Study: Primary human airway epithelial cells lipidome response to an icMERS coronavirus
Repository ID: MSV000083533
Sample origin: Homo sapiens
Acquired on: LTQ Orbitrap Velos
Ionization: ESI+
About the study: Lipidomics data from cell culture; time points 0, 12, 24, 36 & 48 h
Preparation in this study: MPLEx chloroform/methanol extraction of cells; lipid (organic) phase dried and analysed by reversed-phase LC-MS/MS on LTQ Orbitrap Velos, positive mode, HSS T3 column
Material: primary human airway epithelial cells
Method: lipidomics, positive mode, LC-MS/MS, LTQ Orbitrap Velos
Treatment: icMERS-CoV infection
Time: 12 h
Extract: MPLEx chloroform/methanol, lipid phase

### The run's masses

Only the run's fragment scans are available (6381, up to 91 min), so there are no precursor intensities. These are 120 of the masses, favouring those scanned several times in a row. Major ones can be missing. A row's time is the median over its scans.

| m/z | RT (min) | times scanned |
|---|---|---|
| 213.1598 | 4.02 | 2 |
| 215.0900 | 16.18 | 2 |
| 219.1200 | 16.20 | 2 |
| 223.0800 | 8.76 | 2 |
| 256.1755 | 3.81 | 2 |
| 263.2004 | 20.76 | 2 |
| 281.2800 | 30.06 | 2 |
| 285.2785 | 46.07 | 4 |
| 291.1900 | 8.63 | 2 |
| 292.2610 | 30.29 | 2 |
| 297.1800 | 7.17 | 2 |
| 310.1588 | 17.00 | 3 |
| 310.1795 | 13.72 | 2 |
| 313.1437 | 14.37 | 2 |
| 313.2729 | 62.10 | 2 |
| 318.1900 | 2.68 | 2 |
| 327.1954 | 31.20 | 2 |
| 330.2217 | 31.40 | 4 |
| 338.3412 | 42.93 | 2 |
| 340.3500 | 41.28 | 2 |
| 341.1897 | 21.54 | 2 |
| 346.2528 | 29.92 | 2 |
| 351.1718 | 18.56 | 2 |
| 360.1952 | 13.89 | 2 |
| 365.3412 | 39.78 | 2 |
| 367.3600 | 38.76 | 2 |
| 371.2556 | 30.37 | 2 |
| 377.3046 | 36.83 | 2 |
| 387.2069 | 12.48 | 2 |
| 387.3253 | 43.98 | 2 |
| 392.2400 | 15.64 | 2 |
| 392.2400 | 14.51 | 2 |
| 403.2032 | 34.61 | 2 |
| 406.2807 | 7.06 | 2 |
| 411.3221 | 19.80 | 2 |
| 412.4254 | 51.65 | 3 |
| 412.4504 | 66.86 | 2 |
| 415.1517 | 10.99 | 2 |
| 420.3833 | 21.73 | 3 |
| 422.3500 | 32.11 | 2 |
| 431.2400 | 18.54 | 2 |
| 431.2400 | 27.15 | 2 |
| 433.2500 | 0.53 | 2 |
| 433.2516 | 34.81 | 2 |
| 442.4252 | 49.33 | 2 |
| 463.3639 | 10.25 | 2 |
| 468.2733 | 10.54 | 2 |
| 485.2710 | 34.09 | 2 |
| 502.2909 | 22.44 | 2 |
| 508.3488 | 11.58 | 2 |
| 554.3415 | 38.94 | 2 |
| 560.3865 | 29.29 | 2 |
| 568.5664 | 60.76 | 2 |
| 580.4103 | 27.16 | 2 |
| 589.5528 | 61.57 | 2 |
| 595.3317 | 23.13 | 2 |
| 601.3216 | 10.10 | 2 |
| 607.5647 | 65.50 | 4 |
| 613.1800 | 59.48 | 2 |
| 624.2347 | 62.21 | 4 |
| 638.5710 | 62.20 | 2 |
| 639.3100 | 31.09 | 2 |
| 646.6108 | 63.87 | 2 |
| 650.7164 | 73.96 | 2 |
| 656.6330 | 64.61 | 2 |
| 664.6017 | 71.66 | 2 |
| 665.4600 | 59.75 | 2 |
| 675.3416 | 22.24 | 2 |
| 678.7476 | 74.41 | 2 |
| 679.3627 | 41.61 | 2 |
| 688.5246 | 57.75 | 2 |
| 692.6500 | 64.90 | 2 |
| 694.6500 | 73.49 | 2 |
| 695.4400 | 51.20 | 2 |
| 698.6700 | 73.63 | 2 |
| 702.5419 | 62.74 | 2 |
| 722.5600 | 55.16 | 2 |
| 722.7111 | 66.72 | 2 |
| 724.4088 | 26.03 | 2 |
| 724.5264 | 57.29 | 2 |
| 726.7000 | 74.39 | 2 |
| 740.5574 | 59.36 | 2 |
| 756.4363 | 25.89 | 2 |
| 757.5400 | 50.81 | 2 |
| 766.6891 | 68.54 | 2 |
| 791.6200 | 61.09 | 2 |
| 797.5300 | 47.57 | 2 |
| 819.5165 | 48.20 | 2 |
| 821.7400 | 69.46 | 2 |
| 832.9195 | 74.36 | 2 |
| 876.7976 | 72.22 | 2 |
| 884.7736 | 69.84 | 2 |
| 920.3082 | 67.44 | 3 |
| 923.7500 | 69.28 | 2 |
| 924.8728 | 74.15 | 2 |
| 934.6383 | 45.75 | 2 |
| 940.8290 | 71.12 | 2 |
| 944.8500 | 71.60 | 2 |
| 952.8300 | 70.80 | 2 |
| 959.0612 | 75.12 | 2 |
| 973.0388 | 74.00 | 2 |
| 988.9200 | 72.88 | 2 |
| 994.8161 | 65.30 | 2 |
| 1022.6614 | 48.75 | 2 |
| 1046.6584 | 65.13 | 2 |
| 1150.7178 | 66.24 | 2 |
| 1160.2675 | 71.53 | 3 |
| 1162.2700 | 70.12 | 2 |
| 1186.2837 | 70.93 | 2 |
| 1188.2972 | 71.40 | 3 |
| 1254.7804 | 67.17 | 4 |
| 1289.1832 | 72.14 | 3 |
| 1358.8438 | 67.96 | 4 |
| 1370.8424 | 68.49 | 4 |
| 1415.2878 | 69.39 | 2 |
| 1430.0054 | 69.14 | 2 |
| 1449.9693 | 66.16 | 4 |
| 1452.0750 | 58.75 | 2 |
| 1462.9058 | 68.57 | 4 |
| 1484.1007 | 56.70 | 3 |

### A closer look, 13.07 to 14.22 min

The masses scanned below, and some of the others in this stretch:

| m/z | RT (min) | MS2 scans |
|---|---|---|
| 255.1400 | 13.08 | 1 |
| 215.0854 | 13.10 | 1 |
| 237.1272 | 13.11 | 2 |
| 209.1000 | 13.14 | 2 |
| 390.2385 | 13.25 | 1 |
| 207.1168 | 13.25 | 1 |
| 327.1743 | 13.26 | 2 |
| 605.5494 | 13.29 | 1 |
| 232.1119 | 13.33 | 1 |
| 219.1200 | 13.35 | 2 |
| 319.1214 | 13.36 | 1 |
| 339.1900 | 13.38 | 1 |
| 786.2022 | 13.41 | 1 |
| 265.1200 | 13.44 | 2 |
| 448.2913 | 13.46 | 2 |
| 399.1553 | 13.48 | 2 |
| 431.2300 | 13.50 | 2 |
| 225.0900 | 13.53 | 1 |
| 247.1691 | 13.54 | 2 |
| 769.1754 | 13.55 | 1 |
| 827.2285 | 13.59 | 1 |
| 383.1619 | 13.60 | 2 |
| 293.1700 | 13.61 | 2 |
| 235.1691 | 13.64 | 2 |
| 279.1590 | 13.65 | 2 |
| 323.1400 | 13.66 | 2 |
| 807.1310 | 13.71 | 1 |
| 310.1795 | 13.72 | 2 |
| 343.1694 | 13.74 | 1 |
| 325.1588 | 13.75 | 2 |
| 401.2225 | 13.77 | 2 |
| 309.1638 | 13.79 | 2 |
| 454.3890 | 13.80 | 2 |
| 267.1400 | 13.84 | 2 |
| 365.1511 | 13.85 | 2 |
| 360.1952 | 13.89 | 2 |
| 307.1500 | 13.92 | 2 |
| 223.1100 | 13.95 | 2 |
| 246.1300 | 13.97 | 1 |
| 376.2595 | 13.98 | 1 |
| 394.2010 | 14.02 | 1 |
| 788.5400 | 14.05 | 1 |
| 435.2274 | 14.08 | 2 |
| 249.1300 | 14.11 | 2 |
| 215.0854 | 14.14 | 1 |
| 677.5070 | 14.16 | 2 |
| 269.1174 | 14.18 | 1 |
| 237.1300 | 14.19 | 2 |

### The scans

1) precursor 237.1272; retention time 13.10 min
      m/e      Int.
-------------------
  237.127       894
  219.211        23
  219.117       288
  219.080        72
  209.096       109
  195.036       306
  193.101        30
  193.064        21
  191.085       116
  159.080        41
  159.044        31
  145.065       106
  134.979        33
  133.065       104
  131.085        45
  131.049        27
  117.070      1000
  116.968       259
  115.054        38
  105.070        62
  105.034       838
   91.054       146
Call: Composition C17H17O+; not identified further. (p = 1.00).
Peak assignments:
  237.127 = C17H17O+ (precursor)
  219.117 = C17H15+ loss of H2O
  209.096 = C15H13O+ loss of C2H4
  191.085 = C15H11+ loss of C2H6O
  159.080 = C11H11O+ loss of C6H6
  145.065 = C10H9O+ loss of C7H8
  133.065 = C9H9O+ loss of C8H8
  131.085 = C10H11+ loss of C7H6O
  117.070 = C9H9+ loss of C8H8O
  105.070 = C8H9+ loss of C9H8O
  105.034 = C7H5O+ loss of C10H12
  91.054 = C7H7+ loss of C10H10O

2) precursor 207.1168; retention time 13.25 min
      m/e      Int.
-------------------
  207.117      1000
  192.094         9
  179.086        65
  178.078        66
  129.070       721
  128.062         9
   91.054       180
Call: Composition C16H15+; not identified further. (p = 1.00).
Peak assignments:
  207.117 = C16H15+ (precursor)
  179.086 = C14H11+ loss of C2H4
  129.070 = C10H9+ loss of C6H6
  91.054 = C7H7+ loss of C9H8

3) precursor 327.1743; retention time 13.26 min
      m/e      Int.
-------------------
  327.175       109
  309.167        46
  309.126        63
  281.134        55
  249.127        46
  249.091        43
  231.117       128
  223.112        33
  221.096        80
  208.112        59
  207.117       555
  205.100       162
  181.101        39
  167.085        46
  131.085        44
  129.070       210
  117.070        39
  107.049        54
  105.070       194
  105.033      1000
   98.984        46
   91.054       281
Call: Composition C24H23O+; not identified further. (p = 0.93).
Peak assignments:
  327.175 = C24H23O+ (precursor)
  281.134 = C22H17+ loss of C2H6O
  249.127 = C18H17O+ loss of C6H6
  231.117 = C18H15+ loss of C6H8O
  221.096 = C16H13O+ loss of C8H10
  207.117 = C16H15+ loss of C8H8O
  205.100 = C16H13+ loss of C8H10O
  167.085 = C13H11+ loss of C11H12O
  131.085 = C10H11+ loss of C14H12O
  129.070 = C10H9+ loss of C14H14O
  107.049 = C7H7O+
  105.070 = C8H9+
  105.033 = C7H5O+
  91.054 = C7H7+

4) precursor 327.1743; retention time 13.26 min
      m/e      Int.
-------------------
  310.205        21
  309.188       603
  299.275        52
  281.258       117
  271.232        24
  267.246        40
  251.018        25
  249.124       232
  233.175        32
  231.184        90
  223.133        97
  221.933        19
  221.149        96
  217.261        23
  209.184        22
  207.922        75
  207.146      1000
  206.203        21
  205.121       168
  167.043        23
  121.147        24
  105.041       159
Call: Composition C24H23O+; not identified further. This scan alone may not settle the call. Some main peaks are unassigned, so the spectrum may be mixed.

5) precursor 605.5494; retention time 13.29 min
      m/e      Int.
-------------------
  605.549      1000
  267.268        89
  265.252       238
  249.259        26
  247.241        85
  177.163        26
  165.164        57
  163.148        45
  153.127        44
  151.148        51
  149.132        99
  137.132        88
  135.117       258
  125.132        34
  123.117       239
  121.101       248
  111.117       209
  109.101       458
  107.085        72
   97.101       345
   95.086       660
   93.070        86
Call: Composition C39H73O4+; not identified further. (p = 1.00). Likely class: Glycerolipids.
Peak assignments:
  605.549 = C39H73O4+ (precursor)
  267.268 = C18H35O+
  265.252 = C18H33O+
  247.241 = C18H31+
  165.164 = C12H21+
  163.148 = C12H19+
  153.127 = C10H17O+
  151.148 = C11H19+
  149.132 = C11H17+
  137.132 = C10H17+
  135.117 = C10H15+
  125.132 = C9H17+
  123.117 = C9H15+
  121.101 = C9H13+
  111.117 = C8H15+
  109.101 = C8H13+
  107.085 = C8H11+
  97.101 = C7H13+
  95.086 = C7H11+
  93.070 = C7H9+

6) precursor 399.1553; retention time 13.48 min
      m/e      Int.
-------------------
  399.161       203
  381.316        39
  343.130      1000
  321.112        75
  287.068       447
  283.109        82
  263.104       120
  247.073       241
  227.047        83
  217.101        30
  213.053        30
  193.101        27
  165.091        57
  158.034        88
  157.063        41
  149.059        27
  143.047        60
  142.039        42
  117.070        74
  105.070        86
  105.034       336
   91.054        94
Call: Ranked ion formulas (unconfirmed): C24H24NaO4+ 0.09. Small ions: 117.070 C9H9+, 105.070 C8H9+, 91.054 C7H7+.

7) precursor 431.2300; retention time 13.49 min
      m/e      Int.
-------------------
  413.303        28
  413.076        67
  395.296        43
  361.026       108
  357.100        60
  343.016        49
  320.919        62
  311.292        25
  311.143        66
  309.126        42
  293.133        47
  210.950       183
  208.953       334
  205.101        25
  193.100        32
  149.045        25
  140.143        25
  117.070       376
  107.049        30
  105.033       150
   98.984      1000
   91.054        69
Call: Small ions: 117.070 C9H9+, 91.054 C7H7+.

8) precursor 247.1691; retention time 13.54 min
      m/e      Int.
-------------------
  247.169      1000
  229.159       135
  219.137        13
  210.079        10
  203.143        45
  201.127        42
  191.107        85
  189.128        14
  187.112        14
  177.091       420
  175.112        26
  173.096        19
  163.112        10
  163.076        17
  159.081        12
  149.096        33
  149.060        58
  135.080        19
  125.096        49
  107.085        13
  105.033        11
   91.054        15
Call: Composition C16H23O2+; not identified further. (p = 1.00).
Peak assignments:
  247.169 = C16H23O2+ (precursor)
  229.159 = C16H21O+ loss of H2O
  203.143 = C14H19O+ loss of C2H4O
  201.127 = C14H17O+ loss of C2H6O
  191.107 = C12H15O2+ loss of C4H8
  177.091 = C11H13O2+ loss of C5H10
  175.112 = C12H15O+ loss of C4H8O
  173.096 = C12H13O+ loss of C4H10O
  149.096 = C10H13O+ loss of C6H10O
  149.060 = C9H9O2+ loss of C7H14
  135.080 = C9H11O+ loss of C7H12O
  125.096 = C8H13O+ loss of C8H10O

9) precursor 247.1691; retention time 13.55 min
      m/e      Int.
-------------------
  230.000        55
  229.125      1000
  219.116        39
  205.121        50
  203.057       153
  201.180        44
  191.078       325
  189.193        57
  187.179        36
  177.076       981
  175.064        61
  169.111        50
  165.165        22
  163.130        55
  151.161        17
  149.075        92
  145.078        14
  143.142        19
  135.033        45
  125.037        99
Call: Composition C16H23O2+; not identified further. This scan alone may not settle the call. Some main peaks are unassigned, so the spectrum may be mixed.

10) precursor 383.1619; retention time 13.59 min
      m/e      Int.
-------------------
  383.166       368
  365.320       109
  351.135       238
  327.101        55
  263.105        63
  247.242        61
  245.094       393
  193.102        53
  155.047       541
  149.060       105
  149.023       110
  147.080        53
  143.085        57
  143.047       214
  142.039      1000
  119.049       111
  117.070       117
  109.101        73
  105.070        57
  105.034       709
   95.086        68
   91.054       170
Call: Likely formula C24H24O3 ([M+Na]+, ion C24H24NaO3+). (p = 0.90).
Peak assignments:
  383.166 = C24H24NaO3+ (precursor)
  351.135 = C23H20NaO2+ loss of CH4O
  327.101 = C20H16NaO3+ loss of C4H8
  245.094 = C16H14NaO+ loss of C8H10O2
  193.102 = C15H13+ loss of C9H11NaO3
  155.047 = C9H8NaO+
  149.060 = C9H9O2+
  149.023 = C8H5O3+
  147.080 = C10H11O+
  143.085 = C11H11+
  143.047 = C8H8NaO+
  142.039 = C8H7NaO+•
  119.049 = C8H7O+
  117.070 = C9H9+
  109.101 = C8H13+
  105.070 = C8H9+
  105.034 = C7H5O+
  95.086 = C7H11+
  91.054 = C7H7+

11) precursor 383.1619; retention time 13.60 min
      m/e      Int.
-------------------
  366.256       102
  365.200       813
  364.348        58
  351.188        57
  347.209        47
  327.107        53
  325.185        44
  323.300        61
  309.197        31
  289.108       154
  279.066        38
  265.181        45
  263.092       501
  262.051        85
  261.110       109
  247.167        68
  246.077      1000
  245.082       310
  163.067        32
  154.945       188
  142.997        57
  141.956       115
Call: Composition C24H24NaO3+; not identified further. This scan alone may not settle the call. Some main peaks are unassigned, so the spectrum may be mixed.

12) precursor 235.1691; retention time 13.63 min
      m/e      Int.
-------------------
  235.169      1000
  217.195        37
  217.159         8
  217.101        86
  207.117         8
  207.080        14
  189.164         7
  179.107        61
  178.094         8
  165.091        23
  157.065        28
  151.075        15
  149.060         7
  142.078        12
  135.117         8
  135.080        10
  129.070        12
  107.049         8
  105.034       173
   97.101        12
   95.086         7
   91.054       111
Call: Likely formula C15H22O2 ([M+H]+, ion C15H23O2+). (p = 0.96).
Peak assignments:
  235.169 = C15H23O2+ (precursor)
  217.159 = C15H21O+ loss of H2O
  179.107 = C11H15O2+ loss of C4H8
  165.091 = C10H13O2+ loss of C5H10
  151.075 = C9H11O2+ loss of C6H12
  149.060 = C9H9O2+ loss of C6H14
  135.117 = C10H15+ loss of C5H8O2
  135.080 = C9H11O+ loss of C6H12O
  129.070 = C10H9+
  107.049 = C7H7O+ loss of C8H16O
  105.034 = C7H5O+ loss of C8H18O
  97.101 = C7H13+ loss of C8H10O2
  95.086 = C7H11+ loss of C8H12O2
  91.054 = C7H7+ loss of C8H16O2

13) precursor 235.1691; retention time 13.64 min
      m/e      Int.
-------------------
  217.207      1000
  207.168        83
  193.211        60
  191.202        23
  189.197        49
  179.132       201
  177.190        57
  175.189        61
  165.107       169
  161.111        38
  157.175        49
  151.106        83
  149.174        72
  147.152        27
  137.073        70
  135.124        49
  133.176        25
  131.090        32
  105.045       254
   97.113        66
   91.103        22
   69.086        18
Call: Composition C15H23O2+; not identified further. This scan alone may not settle the call. Some main peaks are unassigned, so the spectrum may be mixed.

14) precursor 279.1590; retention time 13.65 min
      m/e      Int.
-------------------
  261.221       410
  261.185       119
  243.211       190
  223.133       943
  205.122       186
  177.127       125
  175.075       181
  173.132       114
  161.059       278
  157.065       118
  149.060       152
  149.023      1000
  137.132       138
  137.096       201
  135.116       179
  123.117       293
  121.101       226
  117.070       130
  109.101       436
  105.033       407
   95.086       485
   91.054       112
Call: Likely formula C16H22O4 ([M+H]+, ion C16H23O4+). (p = 1.00).
Peak assignments:
  223.133 = C13H19O3+ loss of C3H4O
  205.122 = C13H17O2+ loss of C3H6O2
  177.127 = C12H17O+ loss of C4H6O3
  175.075 = C11H11O2+ loss of C5H12O2
  173.132 = C13H17+ loss of C3H6O4
  161.059 = C10H9O2+ loss of C6H14O2
  149.060 = C9H9O2+ loss of C7H14O2
  149.023 = C8H5O3+ loss of C8H18O
  137.132 = C10H17+ loss of C6H6O4
  137.096 = C9H13O+ loss of C7H10O3
  135.116 = C10H15+ loss of C6H8O4
  123.117 = C9H15+ loss of C7H8O4
  121.101 = C9H13+ loss of C7H10O4
  117.070 = C9H9+ loss of C7H14O4
  109.101 = C8H13+ loss of C8H10O4
  105.033 = C7H5O+ loss of C9H18O3
  95.086 = C7H11+ loss of C9H12O4
  91.054 = C7H7+ loss of C9H16O4
Structure candidates for C16H22O4 [M+H]+, most likely first:
  Dibutyl phthalate, CCCCOC(=O)c1ccccc1C(=O)OCCCC, p=0.14
  other, p=0.86

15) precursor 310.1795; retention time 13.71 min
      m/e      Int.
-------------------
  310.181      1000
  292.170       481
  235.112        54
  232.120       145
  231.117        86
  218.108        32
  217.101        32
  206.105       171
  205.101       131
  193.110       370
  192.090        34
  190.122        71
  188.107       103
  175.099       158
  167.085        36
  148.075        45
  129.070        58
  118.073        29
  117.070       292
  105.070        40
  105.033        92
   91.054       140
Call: Composition C20H24NO2+; not identified further. (p = 0.99).
Peak assignments:
  310.181 = C20H24NO2+ (precursor)
  292.170 = C20H22NO+ loss of H2O
  235.112 = C17H15O+ loss of C3H9NO
  231.117 = C18H15+
  217.101 = C17H13+
  205.101 = C16H13+ loss of C4H11NO2
  193.110 = C11H15NO2+•
  190.122 = C12H16NO+ loss of C8H8O
  188.107 = C12H14NO+ loss of C8H10O
  175.099 = C11H13NO+•
  167.085 = C13H11+ loss of C7H13NO2
  148.075 = C9H10NO+ loss of C11H14O
  129.070 = C10H9+ loss of C10H15NO2
  117.070 = C9H9+ loss of C11H15NO2
  105.070 = C8H9+
  105.033 = C7H5O+
  91.054 = C7H7+

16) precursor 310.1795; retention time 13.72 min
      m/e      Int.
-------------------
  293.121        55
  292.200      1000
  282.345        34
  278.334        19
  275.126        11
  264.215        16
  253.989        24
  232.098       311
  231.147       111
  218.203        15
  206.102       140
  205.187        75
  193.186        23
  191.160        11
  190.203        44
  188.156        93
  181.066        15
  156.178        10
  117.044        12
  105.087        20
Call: Composition C20H24NO2+; not identified further. This scan alone may not settle the call. Some main peaks are unassigned, so the spectrum may be mixed.

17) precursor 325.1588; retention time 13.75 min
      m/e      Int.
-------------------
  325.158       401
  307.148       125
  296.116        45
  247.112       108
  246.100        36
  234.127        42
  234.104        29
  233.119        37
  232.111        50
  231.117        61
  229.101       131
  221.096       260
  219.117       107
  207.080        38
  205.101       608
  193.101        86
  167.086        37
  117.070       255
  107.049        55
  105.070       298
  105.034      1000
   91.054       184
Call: Composition C24H21O+; not identified further. (p = 0.95).
Peak assignments:
  325.158 = C24H21O+ (precursor)
  307.148 = C24H19+ loss of H2O
  247.112 = C18H15O+ loss of C6H6
  231.117 = C18H15+ loss of C6H6O
  229.101 = C18H13+ loss of C6H8O
  221.096 = C16H13O+ loss of C8H8
  219.117 = C17H15+ loss of C7H6O
  205.101 = C16H13+ loss of C8H8O
  193.101 = C15H13+ loss of C9H8O
  117.070 = C9H9+
  107.049 = C7H7O+
  105.070 = C8H9+
  105.034 = C7H5O+
  91.054 = C7H7+

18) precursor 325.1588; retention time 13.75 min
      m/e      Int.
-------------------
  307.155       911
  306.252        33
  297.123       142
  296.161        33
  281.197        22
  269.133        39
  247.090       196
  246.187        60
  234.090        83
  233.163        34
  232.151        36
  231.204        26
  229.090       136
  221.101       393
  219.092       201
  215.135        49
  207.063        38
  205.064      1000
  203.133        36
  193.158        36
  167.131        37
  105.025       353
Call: Composition C24H21O+; not identified further. This scan alone may not settle the call. Some main peaks are unassigned, so the spectrum may be mixed.

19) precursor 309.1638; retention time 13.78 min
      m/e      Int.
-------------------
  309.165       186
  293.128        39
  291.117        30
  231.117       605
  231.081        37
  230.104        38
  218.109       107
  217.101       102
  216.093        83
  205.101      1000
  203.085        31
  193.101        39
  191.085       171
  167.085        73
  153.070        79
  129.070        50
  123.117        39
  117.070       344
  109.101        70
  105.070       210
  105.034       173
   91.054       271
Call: Ranked ion formulas (unconfirmed): C24H21+ 0.64. Under C24H21+: fragments: 231.117 C18H15+, 217.101 C17H13+, 205.101 C16H13+, 191.085 C15H11+, 167.085 C13H11+, 153.070 C12H9+, 129.070 C10H9+, 117.070 C9H9+, 109.101 C8H13+, 105.070 C8H9+, 91.054 C7H7+. Neutral losses: C6H6 to 231.117.

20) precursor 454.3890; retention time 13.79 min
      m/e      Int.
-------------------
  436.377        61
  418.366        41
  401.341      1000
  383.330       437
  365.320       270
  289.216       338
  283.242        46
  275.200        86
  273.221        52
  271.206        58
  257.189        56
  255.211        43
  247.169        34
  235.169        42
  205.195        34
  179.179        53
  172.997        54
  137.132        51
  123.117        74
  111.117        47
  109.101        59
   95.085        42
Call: Best ion formula, uncertain: C27H52NO4+. (p = 0.63).
Peak assignments:
  436.377 = C27H50NO3+ loss of H2O
  418.366 = C27H48NO2+ loss of 2 H2O
  401.341 = C27H45O2+ loss of 2 H2O + NH3
  383.330 = C27H43O+
  365.320 = C27H41+
  235.169 = C15H23O2+
  179.179 = C13H23+
  137.132 = C10H17+
  123.117 = C9H15+
  111.117 = C8H15+
  109.101 = C8H13+
  95.085 = C7H11+

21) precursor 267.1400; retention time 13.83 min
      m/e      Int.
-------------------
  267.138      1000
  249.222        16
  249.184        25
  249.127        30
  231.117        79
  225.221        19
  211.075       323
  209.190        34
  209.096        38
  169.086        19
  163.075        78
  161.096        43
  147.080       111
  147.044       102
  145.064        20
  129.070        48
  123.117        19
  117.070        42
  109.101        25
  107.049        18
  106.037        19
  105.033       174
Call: Best ion formula, uncertain: C18H19O2+. (p = 0.77).
Peak assignments:
  267.138 = C18H19O2+ (precursor)
  249.127 = C18H17O+ loss of H2O
  231.117 = C18H15+ loss of 2 H2O
  211.075 = C14H11O2+ loss of C4H8
  209.096 = C15H13O+ loss of C3H6O
  163.075 = C10H11O2+ loss of C8H8
  161.096 = C11H13O+ loss of C7H6O
  147.080 = C10H11O+ loss of C8H8O
  147.044 = C9H7O2+ loss of C9H12
  145.064 = C10H9O+ loss of C8H10O
  129.070 = C10H9+ loss of C8H10O2
  117.070 = C9H9+ loss of C9H10O2
  109.101 = C8H13+ loss of C10H6O2
  107.049 = C7H7O+ loss of C11H12O
  105.033 = C7H5O+ loss of C11H14O

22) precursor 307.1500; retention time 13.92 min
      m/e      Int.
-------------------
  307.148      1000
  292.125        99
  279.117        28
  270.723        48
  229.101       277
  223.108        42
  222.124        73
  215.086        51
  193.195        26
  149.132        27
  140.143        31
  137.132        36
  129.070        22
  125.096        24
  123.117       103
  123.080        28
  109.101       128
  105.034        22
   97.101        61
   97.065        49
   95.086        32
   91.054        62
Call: Best ion formula, uncertain: C24H19+.

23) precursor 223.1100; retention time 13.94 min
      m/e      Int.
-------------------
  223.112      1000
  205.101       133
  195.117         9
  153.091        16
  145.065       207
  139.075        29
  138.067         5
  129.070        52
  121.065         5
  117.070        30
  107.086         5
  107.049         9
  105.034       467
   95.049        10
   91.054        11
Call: Likely formula C16H14O ([M+H]+, ion C16H15O+). (p = 0.86).
Peak assignments:
  223.112 = C16H15O+ (precursor)
  205.101 = C16H13+ loss of H2O
  145.065 = C10H9O+ loss of C6H6
  129.070 = C10H9+ loss of C6H6O
  117.070 = C9H9+ loss of C7H6O
  105.034 = C7H5O+ loss of C9H10
Structure candidates for C16H14O [M+H]+, most likely first:
  Dypnone, CC(=CC(=O)c1ccccc1)c1ccccc1, p=0.07
  3-(4-methylphenyl)-1-phenylprop-2-en-1-one, Cc1ccc(C=CC(=O)c2ccccc2)cc1, p=0.07
  3-cyclohepta-1,3,6-trien-1-yl-1-phenylprop-2-en-1-one, O=C(C=CC1=CC=CCC=C1)c1ccccc1, p=0.07
  3-cyclohepta-1,4,6-trien-1-yl-1-phenylprop-2-en-1-one, O=C(C=CC1=CCC=CC=C1)c1ccccc1, p=0.03
  other, p=0.76

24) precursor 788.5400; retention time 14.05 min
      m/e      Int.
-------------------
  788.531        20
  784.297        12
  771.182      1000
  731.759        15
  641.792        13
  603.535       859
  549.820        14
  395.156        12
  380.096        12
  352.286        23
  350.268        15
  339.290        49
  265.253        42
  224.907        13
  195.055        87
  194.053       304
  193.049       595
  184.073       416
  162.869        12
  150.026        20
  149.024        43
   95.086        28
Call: Level 3: PS 36:2 | C42H78NO10P | [M+H]+.
Peak assignments:
  603.535 = C39H71O4+ loss of C3H8NO6P
  339.290 = C21H39O3+
  265.253 = C18H33O+
  193.049 = C10H9O4+
  149.024 = C8H5O3+

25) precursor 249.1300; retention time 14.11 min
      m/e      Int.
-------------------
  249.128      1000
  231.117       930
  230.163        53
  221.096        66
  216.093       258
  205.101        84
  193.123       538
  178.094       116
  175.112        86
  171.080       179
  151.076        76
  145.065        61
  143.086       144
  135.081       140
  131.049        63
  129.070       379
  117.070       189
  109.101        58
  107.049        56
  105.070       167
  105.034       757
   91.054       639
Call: Likely formula C18H16O ([M+H]+, ion C18H17O+). (p = 0.83).
Peak assignments:
  249.128 = C18H17O+ (precursor)
  231.117 = C18H15+ loss of H2O
  221.096 = C16H13O+ loss of C2H4
  216.093 = C17H12+•
  205.101 = C16H13+ loss of C2H4O
  171.080 = C12H11O+ loss of C6H6
  145.065 = C10H9O+ loss of C8H8
  143.086 = C11H11+ loss of C7H6O
  135.081 = C9H11O+ loss of C9H6
  131.049 = C9H7O+ loss of C9H10
  129.070 = C10H9+ loss of C8H8O
  117.070 = C9H9+ loss of C9H8O
  107.049 = C7H7O+ loss of C11H10
  105.070 = C8H9+ loss of C10H8O
  105.034 = C7H5O+ loss of C11H12
  91.054 = C7H7+ loss of C11H10O

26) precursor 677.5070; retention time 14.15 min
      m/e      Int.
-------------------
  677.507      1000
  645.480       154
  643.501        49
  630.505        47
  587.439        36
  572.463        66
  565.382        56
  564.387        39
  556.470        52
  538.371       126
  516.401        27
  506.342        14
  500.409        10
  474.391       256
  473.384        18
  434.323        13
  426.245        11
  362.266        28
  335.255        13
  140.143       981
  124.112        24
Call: Neutral losses: CH4O to 645.480. Small ions: 140.143 C9H18N+.

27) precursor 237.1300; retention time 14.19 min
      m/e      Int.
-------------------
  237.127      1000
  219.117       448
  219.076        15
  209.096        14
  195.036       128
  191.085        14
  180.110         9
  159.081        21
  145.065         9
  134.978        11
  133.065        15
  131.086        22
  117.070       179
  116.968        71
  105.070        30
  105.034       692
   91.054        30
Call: Likely formula C17H16O ([M+H]+, ion C17H17O+). (p = 0.88).
Peak assignments:
  237.127 = C17H17O+ (precursor)
  219.117 = C17H15+ loss of H2O
  117.070 = C9H9+ loss of C8H8O
  105.070 = C8H9+ loss of C9H8O
  105.034 = C7H5O+ loss of C10H12
  91.054 = C7H7+ loss of C10H10O

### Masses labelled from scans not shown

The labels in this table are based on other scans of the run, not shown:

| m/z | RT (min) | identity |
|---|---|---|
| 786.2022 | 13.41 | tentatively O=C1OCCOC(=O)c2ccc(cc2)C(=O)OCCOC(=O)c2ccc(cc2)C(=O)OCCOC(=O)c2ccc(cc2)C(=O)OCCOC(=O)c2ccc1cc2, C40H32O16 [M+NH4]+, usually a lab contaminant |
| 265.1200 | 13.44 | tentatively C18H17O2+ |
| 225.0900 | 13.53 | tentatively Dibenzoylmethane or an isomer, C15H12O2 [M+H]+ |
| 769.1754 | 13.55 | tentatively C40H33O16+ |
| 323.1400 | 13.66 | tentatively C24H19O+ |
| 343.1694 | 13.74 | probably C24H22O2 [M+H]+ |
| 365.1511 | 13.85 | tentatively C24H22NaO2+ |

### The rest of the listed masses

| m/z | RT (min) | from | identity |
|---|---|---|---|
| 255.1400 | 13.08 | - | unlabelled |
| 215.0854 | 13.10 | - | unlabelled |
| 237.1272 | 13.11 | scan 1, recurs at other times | C17H17O+ (perhaps background, or a peak's tail) |
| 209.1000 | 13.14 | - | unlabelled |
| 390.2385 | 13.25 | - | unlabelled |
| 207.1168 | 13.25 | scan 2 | C16H15+ |
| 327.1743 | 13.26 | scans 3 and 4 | C24H23O+ |
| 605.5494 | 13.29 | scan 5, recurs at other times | C39H73O4+ (perhaps background, or a peak's tail) |
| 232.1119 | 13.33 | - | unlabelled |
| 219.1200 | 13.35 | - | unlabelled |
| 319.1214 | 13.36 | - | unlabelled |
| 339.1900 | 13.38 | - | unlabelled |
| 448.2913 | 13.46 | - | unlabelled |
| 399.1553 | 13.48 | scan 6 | unlabelled |
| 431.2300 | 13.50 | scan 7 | unlabelled |
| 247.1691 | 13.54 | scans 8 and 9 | C16H23O2+ |
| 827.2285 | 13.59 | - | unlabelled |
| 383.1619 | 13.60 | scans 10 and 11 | probably C24H24O3 [M+Na]+ |
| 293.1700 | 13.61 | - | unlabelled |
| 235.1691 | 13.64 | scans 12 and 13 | probably C15H22O2 [M+H]+ |
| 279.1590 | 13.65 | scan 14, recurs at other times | probably C16H22O4 [M+H]+ (perhaps background, or a peak's tail) |
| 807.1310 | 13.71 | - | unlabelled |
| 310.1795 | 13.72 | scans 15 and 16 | C20H24NO2+ |
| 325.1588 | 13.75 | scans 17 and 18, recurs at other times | C24H21O+ (perhaps background, or a peak's tail) |
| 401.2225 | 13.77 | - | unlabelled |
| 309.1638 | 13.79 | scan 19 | unlabelled |
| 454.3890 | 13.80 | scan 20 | tentatively C27H52NO4+ |
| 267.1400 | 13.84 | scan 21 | tentatively C18H19O2+ |
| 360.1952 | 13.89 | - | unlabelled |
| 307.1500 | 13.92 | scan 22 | tentatively C24H19+ |
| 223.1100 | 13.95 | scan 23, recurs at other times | probably C16H14O [M+H]+ (perhaps background, or a peak's tail) |
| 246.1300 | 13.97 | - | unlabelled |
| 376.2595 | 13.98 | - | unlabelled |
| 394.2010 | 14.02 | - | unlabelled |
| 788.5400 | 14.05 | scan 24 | PS 36:2, C42H78NO10P [M+H]+ |
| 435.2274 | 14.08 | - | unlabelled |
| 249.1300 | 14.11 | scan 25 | probably C18H16O [M+H]+ |
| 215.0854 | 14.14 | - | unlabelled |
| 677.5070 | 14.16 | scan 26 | unlabelled |
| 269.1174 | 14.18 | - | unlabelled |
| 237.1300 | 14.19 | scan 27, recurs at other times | probably C17H16O [M+H]+ (perhaps background, or a peak's tail) |